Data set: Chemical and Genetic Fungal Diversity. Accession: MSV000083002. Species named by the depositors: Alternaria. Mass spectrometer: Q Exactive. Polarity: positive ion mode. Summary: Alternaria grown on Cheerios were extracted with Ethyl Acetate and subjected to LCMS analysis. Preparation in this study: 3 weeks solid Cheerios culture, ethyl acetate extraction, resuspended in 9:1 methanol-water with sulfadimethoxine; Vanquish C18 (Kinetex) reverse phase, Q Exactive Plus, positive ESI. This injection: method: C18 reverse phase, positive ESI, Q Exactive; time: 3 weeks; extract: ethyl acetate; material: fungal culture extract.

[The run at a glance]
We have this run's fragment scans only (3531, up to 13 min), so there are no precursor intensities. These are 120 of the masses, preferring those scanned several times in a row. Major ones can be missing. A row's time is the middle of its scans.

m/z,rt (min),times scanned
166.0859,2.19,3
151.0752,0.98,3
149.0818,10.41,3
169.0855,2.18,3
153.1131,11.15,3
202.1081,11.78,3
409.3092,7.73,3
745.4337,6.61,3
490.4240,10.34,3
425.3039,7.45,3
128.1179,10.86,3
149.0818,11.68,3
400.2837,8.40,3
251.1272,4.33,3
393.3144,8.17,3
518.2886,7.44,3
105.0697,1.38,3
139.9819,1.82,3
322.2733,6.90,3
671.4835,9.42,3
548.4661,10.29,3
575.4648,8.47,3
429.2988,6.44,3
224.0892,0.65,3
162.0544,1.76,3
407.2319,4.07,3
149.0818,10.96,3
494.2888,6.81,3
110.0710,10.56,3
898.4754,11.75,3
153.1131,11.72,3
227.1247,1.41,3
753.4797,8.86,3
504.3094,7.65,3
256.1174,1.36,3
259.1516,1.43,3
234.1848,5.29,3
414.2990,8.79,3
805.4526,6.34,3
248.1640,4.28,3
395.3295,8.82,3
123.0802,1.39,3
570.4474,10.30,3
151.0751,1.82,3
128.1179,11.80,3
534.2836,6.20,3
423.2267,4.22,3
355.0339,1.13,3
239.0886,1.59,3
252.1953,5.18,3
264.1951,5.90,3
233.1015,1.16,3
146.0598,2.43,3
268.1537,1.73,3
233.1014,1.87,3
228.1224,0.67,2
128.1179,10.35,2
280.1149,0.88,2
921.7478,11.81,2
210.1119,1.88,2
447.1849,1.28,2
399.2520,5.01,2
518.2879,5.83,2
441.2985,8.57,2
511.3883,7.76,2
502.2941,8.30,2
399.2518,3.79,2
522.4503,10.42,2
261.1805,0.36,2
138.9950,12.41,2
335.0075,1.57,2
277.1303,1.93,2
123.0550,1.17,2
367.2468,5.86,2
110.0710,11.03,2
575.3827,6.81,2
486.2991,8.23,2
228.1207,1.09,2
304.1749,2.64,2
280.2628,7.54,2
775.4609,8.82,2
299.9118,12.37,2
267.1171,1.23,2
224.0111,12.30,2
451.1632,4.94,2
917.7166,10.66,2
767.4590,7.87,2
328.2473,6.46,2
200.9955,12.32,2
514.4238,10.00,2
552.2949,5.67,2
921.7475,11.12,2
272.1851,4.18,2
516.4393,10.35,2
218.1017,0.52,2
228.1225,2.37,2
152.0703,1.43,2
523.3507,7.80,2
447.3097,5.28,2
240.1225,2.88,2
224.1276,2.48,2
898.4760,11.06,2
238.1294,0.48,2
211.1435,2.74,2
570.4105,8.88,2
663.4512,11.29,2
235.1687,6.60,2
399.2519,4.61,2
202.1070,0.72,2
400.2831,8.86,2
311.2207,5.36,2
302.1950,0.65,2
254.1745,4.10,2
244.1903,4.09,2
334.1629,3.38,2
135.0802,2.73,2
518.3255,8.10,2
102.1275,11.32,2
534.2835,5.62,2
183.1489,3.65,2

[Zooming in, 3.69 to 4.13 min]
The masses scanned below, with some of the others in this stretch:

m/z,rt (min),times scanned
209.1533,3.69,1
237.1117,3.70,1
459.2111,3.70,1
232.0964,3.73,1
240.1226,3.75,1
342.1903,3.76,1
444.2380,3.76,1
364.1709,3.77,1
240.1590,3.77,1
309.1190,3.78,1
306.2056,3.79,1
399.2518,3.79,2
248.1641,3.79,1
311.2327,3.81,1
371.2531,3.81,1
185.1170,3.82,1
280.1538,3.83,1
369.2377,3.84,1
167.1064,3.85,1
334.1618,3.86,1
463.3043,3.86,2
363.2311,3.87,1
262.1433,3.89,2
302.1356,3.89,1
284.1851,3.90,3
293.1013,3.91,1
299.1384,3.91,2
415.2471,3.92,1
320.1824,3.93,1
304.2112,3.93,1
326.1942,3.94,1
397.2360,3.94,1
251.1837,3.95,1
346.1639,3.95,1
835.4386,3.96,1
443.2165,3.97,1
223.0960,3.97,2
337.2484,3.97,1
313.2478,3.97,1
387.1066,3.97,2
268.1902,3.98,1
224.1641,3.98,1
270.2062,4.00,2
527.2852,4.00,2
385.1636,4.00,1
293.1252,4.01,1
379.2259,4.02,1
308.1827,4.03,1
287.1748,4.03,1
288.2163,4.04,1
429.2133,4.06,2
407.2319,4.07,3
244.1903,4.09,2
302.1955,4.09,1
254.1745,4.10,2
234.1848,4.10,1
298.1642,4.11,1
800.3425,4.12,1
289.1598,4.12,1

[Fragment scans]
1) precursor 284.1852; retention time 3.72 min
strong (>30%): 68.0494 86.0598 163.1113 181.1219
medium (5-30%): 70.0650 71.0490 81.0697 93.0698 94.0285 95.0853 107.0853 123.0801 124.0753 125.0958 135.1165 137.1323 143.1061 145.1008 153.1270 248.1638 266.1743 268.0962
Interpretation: The ion is C15H26NO4+.
Assigned peaks: m/z 266.1743 C15H24NO3+ (H2O lost); m/z 248.1638 C15H22NO2+ (2 H2O lost); m/z 181.1219 C11H17O2+; m/z 163.1113 C11H15O+; m/z 153.1270 C10H17O+; m/z 145.1008 C11H13+; m/z 143.1061 C8H15O2+; m/z 137.1323 C10H17+; m/z 135.1165 C10H15+; m/z 125.0958 C8H13O+; m/z 124.0753 C7H10NO+; m/z 123.0801 C8H11O+; m/z 107.0853 C8H11+; m/z 95.0853 C7H11+; m/z 94.0285 C5H4NO+; m/z 93.0698 C7H9+; m/z 86.0598 C4H8NO+; m/z 81.0697 C6H9+; m/z 71.0490 C4H7O+; m/z 70.0650 C4H8N+; m/z 68.0494 C4H6N+

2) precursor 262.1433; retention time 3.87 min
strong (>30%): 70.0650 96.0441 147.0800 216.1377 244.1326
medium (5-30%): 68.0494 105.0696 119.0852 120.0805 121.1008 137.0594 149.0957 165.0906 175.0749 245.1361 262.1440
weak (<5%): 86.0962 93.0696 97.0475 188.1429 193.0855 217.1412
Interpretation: The ion is C15H20NO3+.
Assigned peaks: m/z 262.1440 precursor; m/z 244.1326 C15H18NO2+ (H2O lost); m/z 216.1377 C14H18NO+ (CH2O2 lost); m/z 193.0855 C11H13O3+ (C4H7N lost); m/z 175.0749 C11H11O2+ (C4H9NO lost); m/z 165.0906 C10H13O2+ (C5H7NO lost); m/z 149.0957 C10H13O+; m/z 147.0800 C10H11O+; m/z 137.0594 C8H9O2+; m/z 121.1008 C9H13+; m/z 120.0805 C8H10N+; m/z 119.0852 C9H11+; m/z 105.0696 C8H9+; m/z 96.0441 C5H6NO+; m/z 70.0650 C4H8N+; m/z 68.0494 C4H6N+

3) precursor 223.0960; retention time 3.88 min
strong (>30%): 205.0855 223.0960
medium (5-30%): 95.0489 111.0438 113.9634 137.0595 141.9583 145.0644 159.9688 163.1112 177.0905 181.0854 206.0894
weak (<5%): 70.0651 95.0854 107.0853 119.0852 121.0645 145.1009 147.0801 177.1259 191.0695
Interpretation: C12H15O4+; most likely C12H14O4 as [M+H]+. No structure assigned.
Assigned peaks: m/z 223.0960 precursor; m/z 205.0855 C12H13O3+ (H2O lost); m/z 191.0695 C11H11O3+ (CH4O lost); m/z 181.0854 C10H13O3+ (C2H2O lost); m/z 177.0905 C11H13O2+ (CH2O2 lost); m/z 147.0801 C10H11O+ (C2H4O3 lost); m/z 145.0644 C10H9O+ (C2H6O3 lost); m/z 137.0595 C8H9O2+ (C4H6O2 lost); m/z 121.0645 C8H9O+; m/z 119.0852 C9H11+; m/z 111.0438 C6H7O2+; m/z 107.0853 C8H11+; m/z 95.0854 C7H11+; m/z 95.0489 C6H7O+

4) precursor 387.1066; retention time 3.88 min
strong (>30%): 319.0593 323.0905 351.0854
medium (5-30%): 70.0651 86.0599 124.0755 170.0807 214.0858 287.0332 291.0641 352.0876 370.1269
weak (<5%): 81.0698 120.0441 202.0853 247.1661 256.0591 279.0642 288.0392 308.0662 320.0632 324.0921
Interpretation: C20H19O8+; most likely C20H18O8 as [M+H]+. No structure assigned.
Structure candidates for C20H18O8 [M+H]+, most likely first: Diferulic acid, COc1cc(C=CC(=O)O)cc(-c2cc(C=CC(=O)O)cc(OC)c2O)c1O (0.13); DCA-CC, COc1cc(C2Oc3c(OC)cc(C=CC(=O)O)cc3C2C(=O)O)ccc1O (0.07); COc1cc(C=CC(=O)O)cc(-c2c(C=CC(=O)O)ccc(O)c2OC)c1O (0.05); COc1cc(C=C(C(=O)O)c2c(C=CC(=O)O)ccc(OC)c2O)ccc1O (0.03); other (0.72)
Assigned peaks: m/z 351.0854 C20H15O6+ (2 H2O lost); m/z 323.0905 C19H15O5+ (CH2O2 + H2O lost); m/z 319.0593 C19H11O5+; m/z 291.0641 C18H11O4+; m/z 279.0642 C17H11O4+

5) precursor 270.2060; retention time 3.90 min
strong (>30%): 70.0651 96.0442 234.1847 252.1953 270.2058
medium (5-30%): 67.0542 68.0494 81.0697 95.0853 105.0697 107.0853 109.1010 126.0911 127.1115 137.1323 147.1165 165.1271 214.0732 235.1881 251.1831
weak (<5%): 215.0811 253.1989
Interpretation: C15H28NO3+; most likely C15H27NO3 as [M+H]+. No structure assigned.
Assigned peaks: m/z 270.2058 precursor; m/z 252.1953 C15H26NO2+ (H2O lost); m/z 234.1847 C15H24NO+ (2 H2O lost); m/z 165.1271 C11H17O+; m/z 147.1165 C11H15+; m/z 137.1323 C10H17+; m/z 127.1115 C8H15O+; m/z 126.0911 C7H12NO+; m/z 109.1010 C8H13+; m/z 107.0853 C8H11+; m/z 105.0697 C8H9+; m/z 96.0442 C5H6NO+; m/z 95.0853 C7H11+; m/z 81.0697 C6H9+; m/z 70.0651 C4H8N+; m/z 68.0494 C4H6N+; m/z 67.0542 C5H7+

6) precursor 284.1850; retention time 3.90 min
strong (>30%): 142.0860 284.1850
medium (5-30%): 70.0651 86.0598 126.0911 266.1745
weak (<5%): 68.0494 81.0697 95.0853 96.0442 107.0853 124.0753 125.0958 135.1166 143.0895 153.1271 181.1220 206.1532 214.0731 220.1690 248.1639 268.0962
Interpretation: The ion is C15H26NO4+.
Assigned peaks: m/z 284.1850 precursor; m/z 266.1745 C15H24NO3+ (H2O lost); m/z 142.0860 C7H12NO2+; m/z 126.0911 C7H12NO+; m/z 86.0598 C4H8NO+; m/z 70.0651 C4H8N+

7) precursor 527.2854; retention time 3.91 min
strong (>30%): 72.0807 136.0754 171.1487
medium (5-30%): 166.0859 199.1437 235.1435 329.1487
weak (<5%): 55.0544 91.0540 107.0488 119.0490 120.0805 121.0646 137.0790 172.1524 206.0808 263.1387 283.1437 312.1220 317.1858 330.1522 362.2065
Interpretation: C28H39N4O6+; most likely C28H38N4O6 as [M+H]+. No structure assigned.
Structure candidates for C28H38N4O6 [M+H]+, most likely first: CC(C)C(N)C(=O)NC(C(=O)NC(Cc1ccc(O)cc1)C(=O)NC(Cc1ccccc1)C(=O)O)C(C)C (in silico) (0.20); Bilaid C, CC(C)C(NC(=O)C(N)Cc1ccc(O)cc1)C(=O)NC(C(=O)NC(Cc1ccccc1)C(=O)O)C(C)C (0.12); other (0.68)
Assigned peaks: m/z 329.1487 C18H21N2O4+; m/z 235.1435 C13H19N2O2+; m/z 199.1437 C10H19N2O2+; m/z 171.1487 C9H19N2O+; m/z 166.0859 C9H12NO2+; m/z 136.0754 C8H10NO+; m/z 72.0807 C4H10N+

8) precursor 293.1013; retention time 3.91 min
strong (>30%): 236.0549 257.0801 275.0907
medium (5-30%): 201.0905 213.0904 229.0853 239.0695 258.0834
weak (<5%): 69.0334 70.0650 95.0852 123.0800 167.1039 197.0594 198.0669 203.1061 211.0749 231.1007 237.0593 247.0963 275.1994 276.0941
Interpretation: [M+H]+ of C15H16O6: Altenuene, COc1cc(O)c2c(c1)C1=CC(O)C(O)CC1(C)OC2=O.
Structure candidates for C15H16O6 [M+H]+, most likely first: Altenuene, COc1cc(O)c2c(c1)C1=CC(O)C(O)CC1(C)OC2=O (0.91); other (0.09)
Assigned peaks: m/z 275.0907 C15H15O5+ (H2O lost); m/z 257.0801 C15H13O4+ (2 H2O lost); m/z 239.0695 C15H11O3+ (3 H2O lost); m/z 231.1007 C14H15O3+ (CH2O3 lost); m/z 229.0853 C14H13O3+ (CH2O2 + H2O lost); m/z 213.0904 C14H13O2+ (CH4O4 lost); m/z 211.0749 C14H11O2+; m/z 201.0905 C13H13O2+ (C2H4O4 lost)

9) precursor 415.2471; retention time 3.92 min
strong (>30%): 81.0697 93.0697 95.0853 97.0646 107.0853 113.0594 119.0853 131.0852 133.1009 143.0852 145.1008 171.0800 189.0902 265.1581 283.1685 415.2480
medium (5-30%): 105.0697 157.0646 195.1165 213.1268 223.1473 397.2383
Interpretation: The ion is C25H35O5+.
Assigned peaks: m/z 415.2480 precursor; m/z 283.1685 C19H23O2+; m/z 265.1581 C19H21O+; m/z 223.1473 C17H19+; m/z 213.1268 C15H17O+; m/z 195.1165 C15H15+; m/z 189.0902 C12H13O2+; m/z 171.0800 C12H11O+; m/z 157.0646 C11H9O+; m/z 145.1008 C11H13+; m/z 143.0852 C11H11+; m/z 133.1009 C10H13+; m/z 131.0852 C10H11+; m/z 119.0853 C9H11+; m/z 113.0594 C6H9O2+; m/z 107.0853 C8H11+; m/z 105.0697 C8H9+; m/z 97.0646 C6H9O+; m/z 95.0853 C7H11+; m/z 93.0697 C7H9+; m/z 81.0697 C6H9+

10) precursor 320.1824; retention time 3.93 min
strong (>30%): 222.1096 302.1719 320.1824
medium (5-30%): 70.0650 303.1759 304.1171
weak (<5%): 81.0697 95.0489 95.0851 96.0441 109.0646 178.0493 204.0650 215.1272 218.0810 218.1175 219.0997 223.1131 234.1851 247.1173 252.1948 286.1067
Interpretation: C16H27NNaO4+; most likely C16H27NO4 as [M+Na]+. No structure assigned.
Assigned peaks: m/z 320.1824 precursor; m/z 302.1719 C16H25NNaO3+ (H2O lost); m/z 222.1096 C10H17NNaO3+ (C6H10O lost); m/z 70.0650 C4H8N+

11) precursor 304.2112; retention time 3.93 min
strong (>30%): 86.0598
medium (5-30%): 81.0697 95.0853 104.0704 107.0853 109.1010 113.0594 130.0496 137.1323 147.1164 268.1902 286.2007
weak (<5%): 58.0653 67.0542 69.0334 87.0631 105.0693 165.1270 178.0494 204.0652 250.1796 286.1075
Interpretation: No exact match. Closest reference: 3-hydroxynonanoyl GABA, CCCCCCC(O)CC(=O)NCCCC(=O)O ([M+H]+ 260.1856), shifted by +44.0262 (+C2H4O). Formula C15H29NO5, [M+H]+. Treat the relationship as a lead only.
Assigned peaks: m/z 286.2007 C15H28NO4+ (H2O lost); m/z 268.1902 C15H26NO3+ (2 H2O lost); m/z 165.1270 C11H17O+; m/z 130.0496 C5H8NO3+; m/z 113.0594 C6H9O2+; m/z 104.0704 C4H10NO2+; m/z 95.0853 C7H11+; m/z 86.0598 C4H8NO+; m/z 81.0697 C6H9+; m/z 69.0334 C4H5O+; m/z 67.0542 C5H7+

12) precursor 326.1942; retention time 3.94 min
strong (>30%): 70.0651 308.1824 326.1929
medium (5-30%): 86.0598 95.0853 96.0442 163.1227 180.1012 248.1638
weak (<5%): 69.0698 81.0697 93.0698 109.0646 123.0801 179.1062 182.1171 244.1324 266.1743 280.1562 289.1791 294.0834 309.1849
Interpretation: Elutes with scan 11, and the two masses fit one molecule, C15H29NO5, as [M+H]+ there and [M+Na]+ here. That would make the ion C15H29NNaO5+.
Assigned peaks: m/z 326.1929 precursor; m/z 308.1824 C15H27NNaO4+ (H2O lost); m/z 266.1743 C15H24NO3+; m/z 248.1638 C15H22NO2+; m/z 182.1171 C10H16NO2+; m/z 179.1062 C11H15O2+; m/z 123.0801 C8H11O+; m/z 109.0646 C7H9O+; m/z 96.0442 C5H6NO+; m/z 95.0853 C7H11+; m/z 93.0698 C7H9+; m/z 86.0598 C4H8NO+; m/z 81.0697 C6H9+; m/z 70.0651 C4H8N+; m/z 69.0698 C5H9+

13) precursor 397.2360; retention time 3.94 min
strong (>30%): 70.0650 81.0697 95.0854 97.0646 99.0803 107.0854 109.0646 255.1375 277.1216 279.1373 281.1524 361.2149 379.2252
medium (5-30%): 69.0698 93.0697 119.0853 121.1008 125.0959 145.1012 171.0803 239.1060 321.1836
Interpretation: Mass differences fit H2O to 379.2252, 2 H2O to 361.2149. By mass alone: 145.1012 C11H13+, 125.0959 C8H13O+, 121.1008 C9H13+, 119.0853 C9H11+, 109.0646 C7H9O+, 107.0854 C8H11+, 99.0803 C6H11O+, 97.0646 C6H9O+, 95.0854 C7H11+, 93.0697 C7H9+, 81.0697 C6H9+, 70.0650 C4H8N+, 69.0698 C5H9+. Commonly read as 70.0650 (proline immonium), though other structures fit.

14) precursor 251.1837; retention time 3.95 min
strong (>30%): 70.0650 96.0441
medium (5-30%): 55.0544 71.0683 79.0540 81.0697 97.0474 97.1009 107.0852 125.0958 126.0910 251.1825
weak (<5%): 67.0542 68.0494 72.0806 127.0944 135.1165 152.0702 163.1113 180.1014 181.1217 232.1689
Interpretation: By mass alone: 126.0910 C7H12NO+, 107.0852 C8H11+, 97.1009 C7H13+, 81.0697 C6H9+, 79.0540 C6H7+, 70.0650 C4H8N+, 55.0544 C4H7+. Commonly read as 70.0650 (proline immonium), though other structures fit.

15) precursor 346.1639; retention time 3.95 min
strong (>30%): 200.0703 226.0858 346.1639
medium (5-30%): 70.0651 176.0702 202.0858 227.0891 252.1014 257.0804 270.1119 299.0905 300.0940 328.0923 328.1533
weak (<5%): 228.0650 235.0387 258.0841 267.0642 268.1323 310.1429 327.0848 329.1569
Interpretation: C19H24NO5+; most likely C19H23NO5 as [M+H]+. No structure assigned.
Assigned peaks: m/z 346.1639 precursor; m/z 328.1533 C19H22NO4+ (H2O lost); m/z 310.1429 C19H20NO3+ (2 H2O lost); m/z 270.1119 C16H16NO3+ (C3H8O2 lost); m/z 257.0804 C15H13O4+ (C4H11NO lost); m/z 252.1014 C16H14NO2+; m/z 228.0650 C13H10NO3+; m/z 226.0858 C14H12NO2+; m/z 202.0858 C12H12NO2+; m/z 200.0703 C12H10NO2+; m/z 176.0702 C10H10NO2+; m/z 70.0651 C4H8N+

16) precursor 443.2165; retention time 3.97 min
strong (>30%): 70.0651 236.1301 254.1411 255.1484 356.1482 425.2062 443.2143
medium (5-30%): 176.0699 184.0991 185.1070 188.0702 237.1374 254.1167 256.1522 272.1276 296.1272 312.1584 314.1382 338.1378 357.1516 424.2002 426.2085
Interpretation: Best ion formula, uncertain: C24H31N2O6+.
Assigned peaks: m/z 443.2143 precursor; m/z 425.2062 C24H29N2O5+ (H2O lost); m/z 356.1482 C20H22NO5+ (C4H9NO lost); m/z 338.1378 C20H20NO4+; m/z 314.1382 C18H20NO4+; m/z 312.1584 C19H22NO3+; m/z 296.1272 C18H18NO3+; m/z 272.1276 C16H18NO3+; m/z 255.1484 C16H19N2O+; m/z 254.1411 C16H18N2O+•; m/z 254.1167 C16H16NO2+; m/z 237.1374 C16H17N2+; m/z 236.1301 C16H16N2+•; m/z 188.0702 C11H10NO2+; m/z 185.1070 C12H13N2+; m/z 176.0699 C10H10NO2+; m/z 70.0651 C4H8N+

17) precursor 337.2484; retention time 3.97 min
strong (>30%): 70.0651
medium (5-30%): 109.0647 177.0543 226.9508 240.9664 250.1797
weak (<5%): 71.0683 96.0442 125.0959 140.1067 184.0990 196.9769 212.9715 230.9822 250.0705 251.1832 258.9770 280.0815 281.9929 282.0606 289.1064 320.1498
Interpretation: Ranked ion formulas (unconfirmed): C19H33N2O3+ 0.14. By mass alone: 109.0647 C7H9O+, 70.0651 C4H8N+. Commonly read as 70.0651 (proline immonium), though other structures fit.

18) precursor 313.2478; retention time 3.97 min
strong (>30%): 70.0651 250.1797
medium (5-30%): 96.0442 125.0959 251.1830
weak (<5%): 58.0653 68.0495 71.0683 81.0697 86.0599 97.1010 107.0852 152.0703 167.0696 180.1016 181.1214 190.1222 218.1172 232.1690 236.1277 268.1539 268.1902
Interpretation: C17H33N2O3+; most likely C17H29NO3 as [M+NH4]+. No structure assigned.
Assigned peaks: m/z 268.1902 C15H26NO3+ (C2H7N lost); m/z 250.1797 C15H24NO2+; m/z 232.1690 C15H22NO+; m/z 125.0959 C8H13O+; m/z 96.0442 C5H6NO+; m/z 70.0651 C4H8N+

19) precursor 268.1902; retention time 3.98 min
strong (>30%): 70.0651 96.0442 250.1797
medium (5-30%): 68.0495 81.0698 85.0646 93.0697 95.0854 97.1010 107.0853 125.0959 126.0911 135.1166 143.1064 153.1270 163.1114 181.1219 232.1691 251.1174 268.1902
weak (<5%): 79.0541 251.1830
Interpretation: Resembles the [M+H]+ spectrum of *N1C=CCC1 with * = one 11:1;O3 acyl chain (m/z 284.1856); the precursor differs by -O. Formula C15H25NO3, [M+H]+. Probably one oxygen fewer (a deoxy form); the site is not known. Treat the relationship as a lead only.
Assigned peaks: m/z 268.1902 precursor; m/z 250.1797 C15H24NO2+ (H2O lost); m/z 232.1691 C15H22NO+ (2 H2O lost); m/z 181.1219 C11H17O2+ (C4H9NO lost); m/z 163.1114 C11H15O+; m/z 143.1064 C8H15O2+; m/z 126.0911 C7H12NO+; m/z 125.0959 C8H13O+; m/z 107.0853 C8H11+; m/z 96.0442 C5H6NO+; m/z 95.0854 C7H11+; m/z 93.0697 C7H9+; m/z 81.0698 C6H9+; m/z 79.0541 C6H7+; m/z 70.0651 C4H8N+; m/z 68.0495 C4H6N+

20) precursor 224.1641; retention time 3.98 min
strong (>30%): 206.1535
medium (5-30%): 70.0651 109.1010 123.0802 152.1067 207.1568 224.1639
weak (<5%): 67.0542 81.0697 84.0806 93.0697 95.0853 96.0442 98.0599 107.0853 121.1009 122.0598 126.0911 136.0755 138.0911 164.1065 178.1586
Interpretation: C13H22NO2+; most likely C13H21NO2 as [M+H]+. No structure assigned.
Assigned peaks: m/z 224.1639 precursor; m/z 206.1535 C13H20NO+ (H2O lost); m/z 152.1067 C9H14NO+ (C4H8O lost); m/z 138.0911 C8H12NO+ (C5H10O lost); m/z 123.0802 C8H11O+; m/z 109.1010 C8H13+; m/z 84.0806 C5H10N+; m/z 81.0697 C6H9+; m/z 70.0651 C4H8N+

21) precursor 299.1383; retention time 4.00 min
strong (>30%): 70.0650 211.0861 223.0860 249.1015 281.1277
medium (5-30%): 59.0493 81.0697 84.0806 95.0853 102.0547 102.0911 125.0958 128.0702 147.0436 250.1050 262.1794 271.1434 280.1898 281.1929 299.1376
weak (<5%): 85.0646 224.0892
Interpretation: C17H19N2O3+; most likely C17H18N2O3 as [M+H]+. No structure assigned.
Assigned peaks: m/z 299.1376 precursor; m/z 281.1277 C17H17N2O2+ (H2O lost); m/z 271.1434 C16H19N2O2+ (CO lost); m/z 249.1015 C16H13N2O+; m/z 223.0860 C14H11N2O+ (C3H8O2 lost); m/z 211.0861 C13H11N2O+ (C4H8O2 lost); m/z 147.0436 C9H7O2+; m/z 128.0702 C6H10NO2+; m/z 125.0958 C8H13O+; m/z 102.0911 C5H12NO+; m/z 102.0547 C4H8NO2+; m/z 95.0853 C7H11+; m/z 85.0646 C5H9O+; m/z 84.0806 C5H10N+; m/z 81.0697 C6H9+; m/z 70.0650 C4H8N+; m/z 59.0493 C3H7O+

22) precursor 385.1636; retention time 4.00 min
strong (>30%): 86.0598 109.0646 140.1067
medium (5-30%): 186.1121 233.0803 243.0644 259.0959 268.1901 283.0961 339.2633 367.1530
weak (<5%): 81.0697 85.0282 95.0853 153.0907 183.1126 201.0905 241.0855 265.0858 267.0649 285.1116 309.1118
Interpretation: By mass alone: 140.1067 C8H14NO+, 109.0646 C7H9O+, 86.0598 C4H8NO+.

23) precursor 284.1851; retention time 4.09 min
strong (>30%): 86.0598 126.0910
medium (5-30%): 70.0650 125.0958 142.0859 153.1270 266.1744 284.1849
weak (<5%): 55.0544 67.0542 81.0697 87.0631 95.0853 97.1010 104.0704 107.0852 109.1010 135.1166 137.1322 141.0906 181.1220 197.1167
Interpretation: The ion is C15H26NO4+.
Assigned peaks: m/z 284.1849 precursor; m/z 266.1744 C15H24NO3+ (H2O lost); m/z 181.1220 C11H17O2+; m/z 153.1270 C10H17O+; m/z 142.0859 C7H12NO2+; m/z 126.0910 C7H12NO+; m/z 125.0958 C8H13O+; m/z 97.1010 C7H13+; m/z 86.0598 C4H8NO+; m/z 81.0697 C6H9+; m/z 70.0650 C4H8N+

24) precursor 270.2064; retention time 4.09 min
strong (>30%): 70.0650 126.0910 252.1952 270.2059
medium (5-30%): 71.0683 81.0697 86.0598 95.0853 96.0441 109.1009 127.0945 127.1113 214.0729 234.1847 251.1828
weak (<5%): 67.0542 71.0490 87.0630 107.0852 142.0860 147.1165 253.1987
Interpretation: The ion is C15H28NO3+.
Assigned peaks: m/z 270.2059 precursor; m/z 252.1952 C15H26NO2+ (H2O lost); m/z 234.1847 C15H24NO+ (2 H2O lost); m/z 142.0860 C7H12NO2+; m/z 127.1113 C8H15O+; m/z 126.0910 C7H12NO+; m/z 109.1009 C8H13+; m/z 107.0852 C8H11+; m/z 96.0441 C5H6NO+; m/z 95.0853 C7H11+; m/z 86.0598 C4H8NO+; m/z 81.0697 C6H9+; m/z 71.0490 C4H7O+; m/z 70.0650 C4H8N+

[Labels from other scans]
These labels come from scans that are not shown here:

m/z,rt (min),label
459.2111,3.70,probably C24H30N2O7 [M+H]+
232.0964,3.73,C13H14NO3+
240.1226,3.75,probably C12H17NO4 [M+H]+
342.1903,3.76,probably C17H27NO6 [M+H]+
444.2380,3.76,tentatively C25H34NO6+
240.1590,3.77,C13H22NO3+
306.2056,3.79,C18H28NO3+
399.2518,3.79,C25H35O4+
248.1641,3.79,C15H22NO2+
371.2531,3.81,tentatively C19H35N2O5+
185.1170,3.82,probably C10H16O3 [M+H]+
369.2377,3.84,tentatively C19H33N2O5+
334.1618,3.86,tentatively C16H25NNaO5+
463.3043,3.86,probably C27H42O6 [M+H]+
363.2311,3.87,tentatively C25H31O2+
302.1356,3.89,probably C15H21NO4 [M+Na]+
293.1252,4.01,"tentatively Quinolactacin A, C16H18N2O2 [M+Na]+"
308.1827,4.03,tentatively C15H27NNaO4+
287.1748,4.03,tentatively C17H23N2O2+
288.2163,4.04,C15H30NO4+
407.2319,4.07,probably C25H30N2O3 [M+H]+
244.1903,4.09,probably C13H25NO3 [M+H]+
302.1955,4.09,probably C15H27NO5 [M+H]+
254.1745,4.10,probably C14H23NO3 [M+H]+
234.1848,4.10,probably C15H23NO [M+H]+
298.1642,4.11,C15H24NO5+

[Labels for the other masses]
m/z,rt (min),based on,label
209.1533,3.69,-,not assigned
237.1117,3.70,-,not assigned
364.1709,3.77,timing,probably [M+Na]+ of the molecule that gives 342.1903 (C17H27NO6)
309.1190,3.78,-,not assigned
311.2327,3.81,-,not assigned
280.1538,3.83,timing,probably [M+H]+ of the molecule that gives 302.1356 (C15H21NO4)
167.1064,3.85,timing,probably [M+H-H2O]+ of the molecule that gives 185.1170 (C10H16O3)
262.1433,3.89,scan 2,C15H20NO3+
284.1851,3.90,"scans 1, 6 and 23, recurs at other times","C15H26NO4+ (perhaps background, or a peak's tail)"
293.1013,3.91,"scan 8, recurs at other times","Altenuene, C15H16O6 [M+H]+ (perhaps background, or a peak's tail)"
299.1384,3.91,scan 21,probably C17H18N2O3 [M+H]+
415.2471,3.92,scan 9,C25H35O5+
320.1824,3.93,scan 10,probably C16H27NO4 [M+Na]+
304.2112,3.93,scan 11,probably C15H29NO5 [M+H]+
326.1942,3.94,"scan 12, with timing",probably [M+Na]+ of the molecule that gives 304.2112 (C15H29NO5)
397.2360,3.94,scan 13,not assigned
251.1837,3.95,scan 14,not assigned
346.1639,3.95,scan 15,probably C19H23NO5 [M+H]+
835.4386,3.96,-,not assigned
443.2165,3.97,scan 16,tentatively C24H31N2O6+
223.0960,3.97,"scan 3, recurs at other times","probably C12H14O4 [M+H]+ (perhaps background, or a peak's tail)"
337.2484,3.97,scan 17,not assigned
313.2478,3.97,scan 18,probably C17H29NO3 [M+NH4]+
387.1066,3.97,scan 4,probably C20H18O8 [M+H]+
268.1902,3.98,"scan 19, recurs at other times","probably C15H25NO3 [M+H]+ (perhaps background, or a peak's tail)"
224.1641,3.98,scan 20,probably C13H21NO2 [M+H]+
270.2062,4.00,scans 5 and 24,probably C15H27NO3 [M+H]+
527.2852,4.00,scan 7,probably C28H38N4O6 [M+H]+
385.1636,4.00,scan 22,not assigned
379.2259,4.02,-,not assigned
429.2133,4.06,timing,probably [M+Na]+ of the molecule that gives 407.2319 (C25H30N2O3)
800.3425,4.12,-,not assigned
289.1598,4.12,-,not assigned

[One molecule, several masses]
- At 3.76 min, 2 masses probably come from one molecule, C17H27NO6: 342.1903 [M+H]+ and 364.1709 [M+Na]+.
- At 3.82 min, 2 masses probably come from one molecule, C10H16O3: 185.1170 [M+H]+ and 167.1064 [M+H-H2O]+.
- At 3.89 min, 2 masses probably come from one molecule, C15H21NO4: 302.1356 [M+Na]+ and 280.1538 [M+H]+.
- At 3.93 min, 2 masses probably come from one molecule, C15H29NO5: 304.2112 [M+H]+ and 326.1942 [M+Na]+.
- At 4.07 min, 2 masses probably come from one molecule, C25H30N2O3: 407.2319 [M+H]+ and 429.2133 [M+Na]+.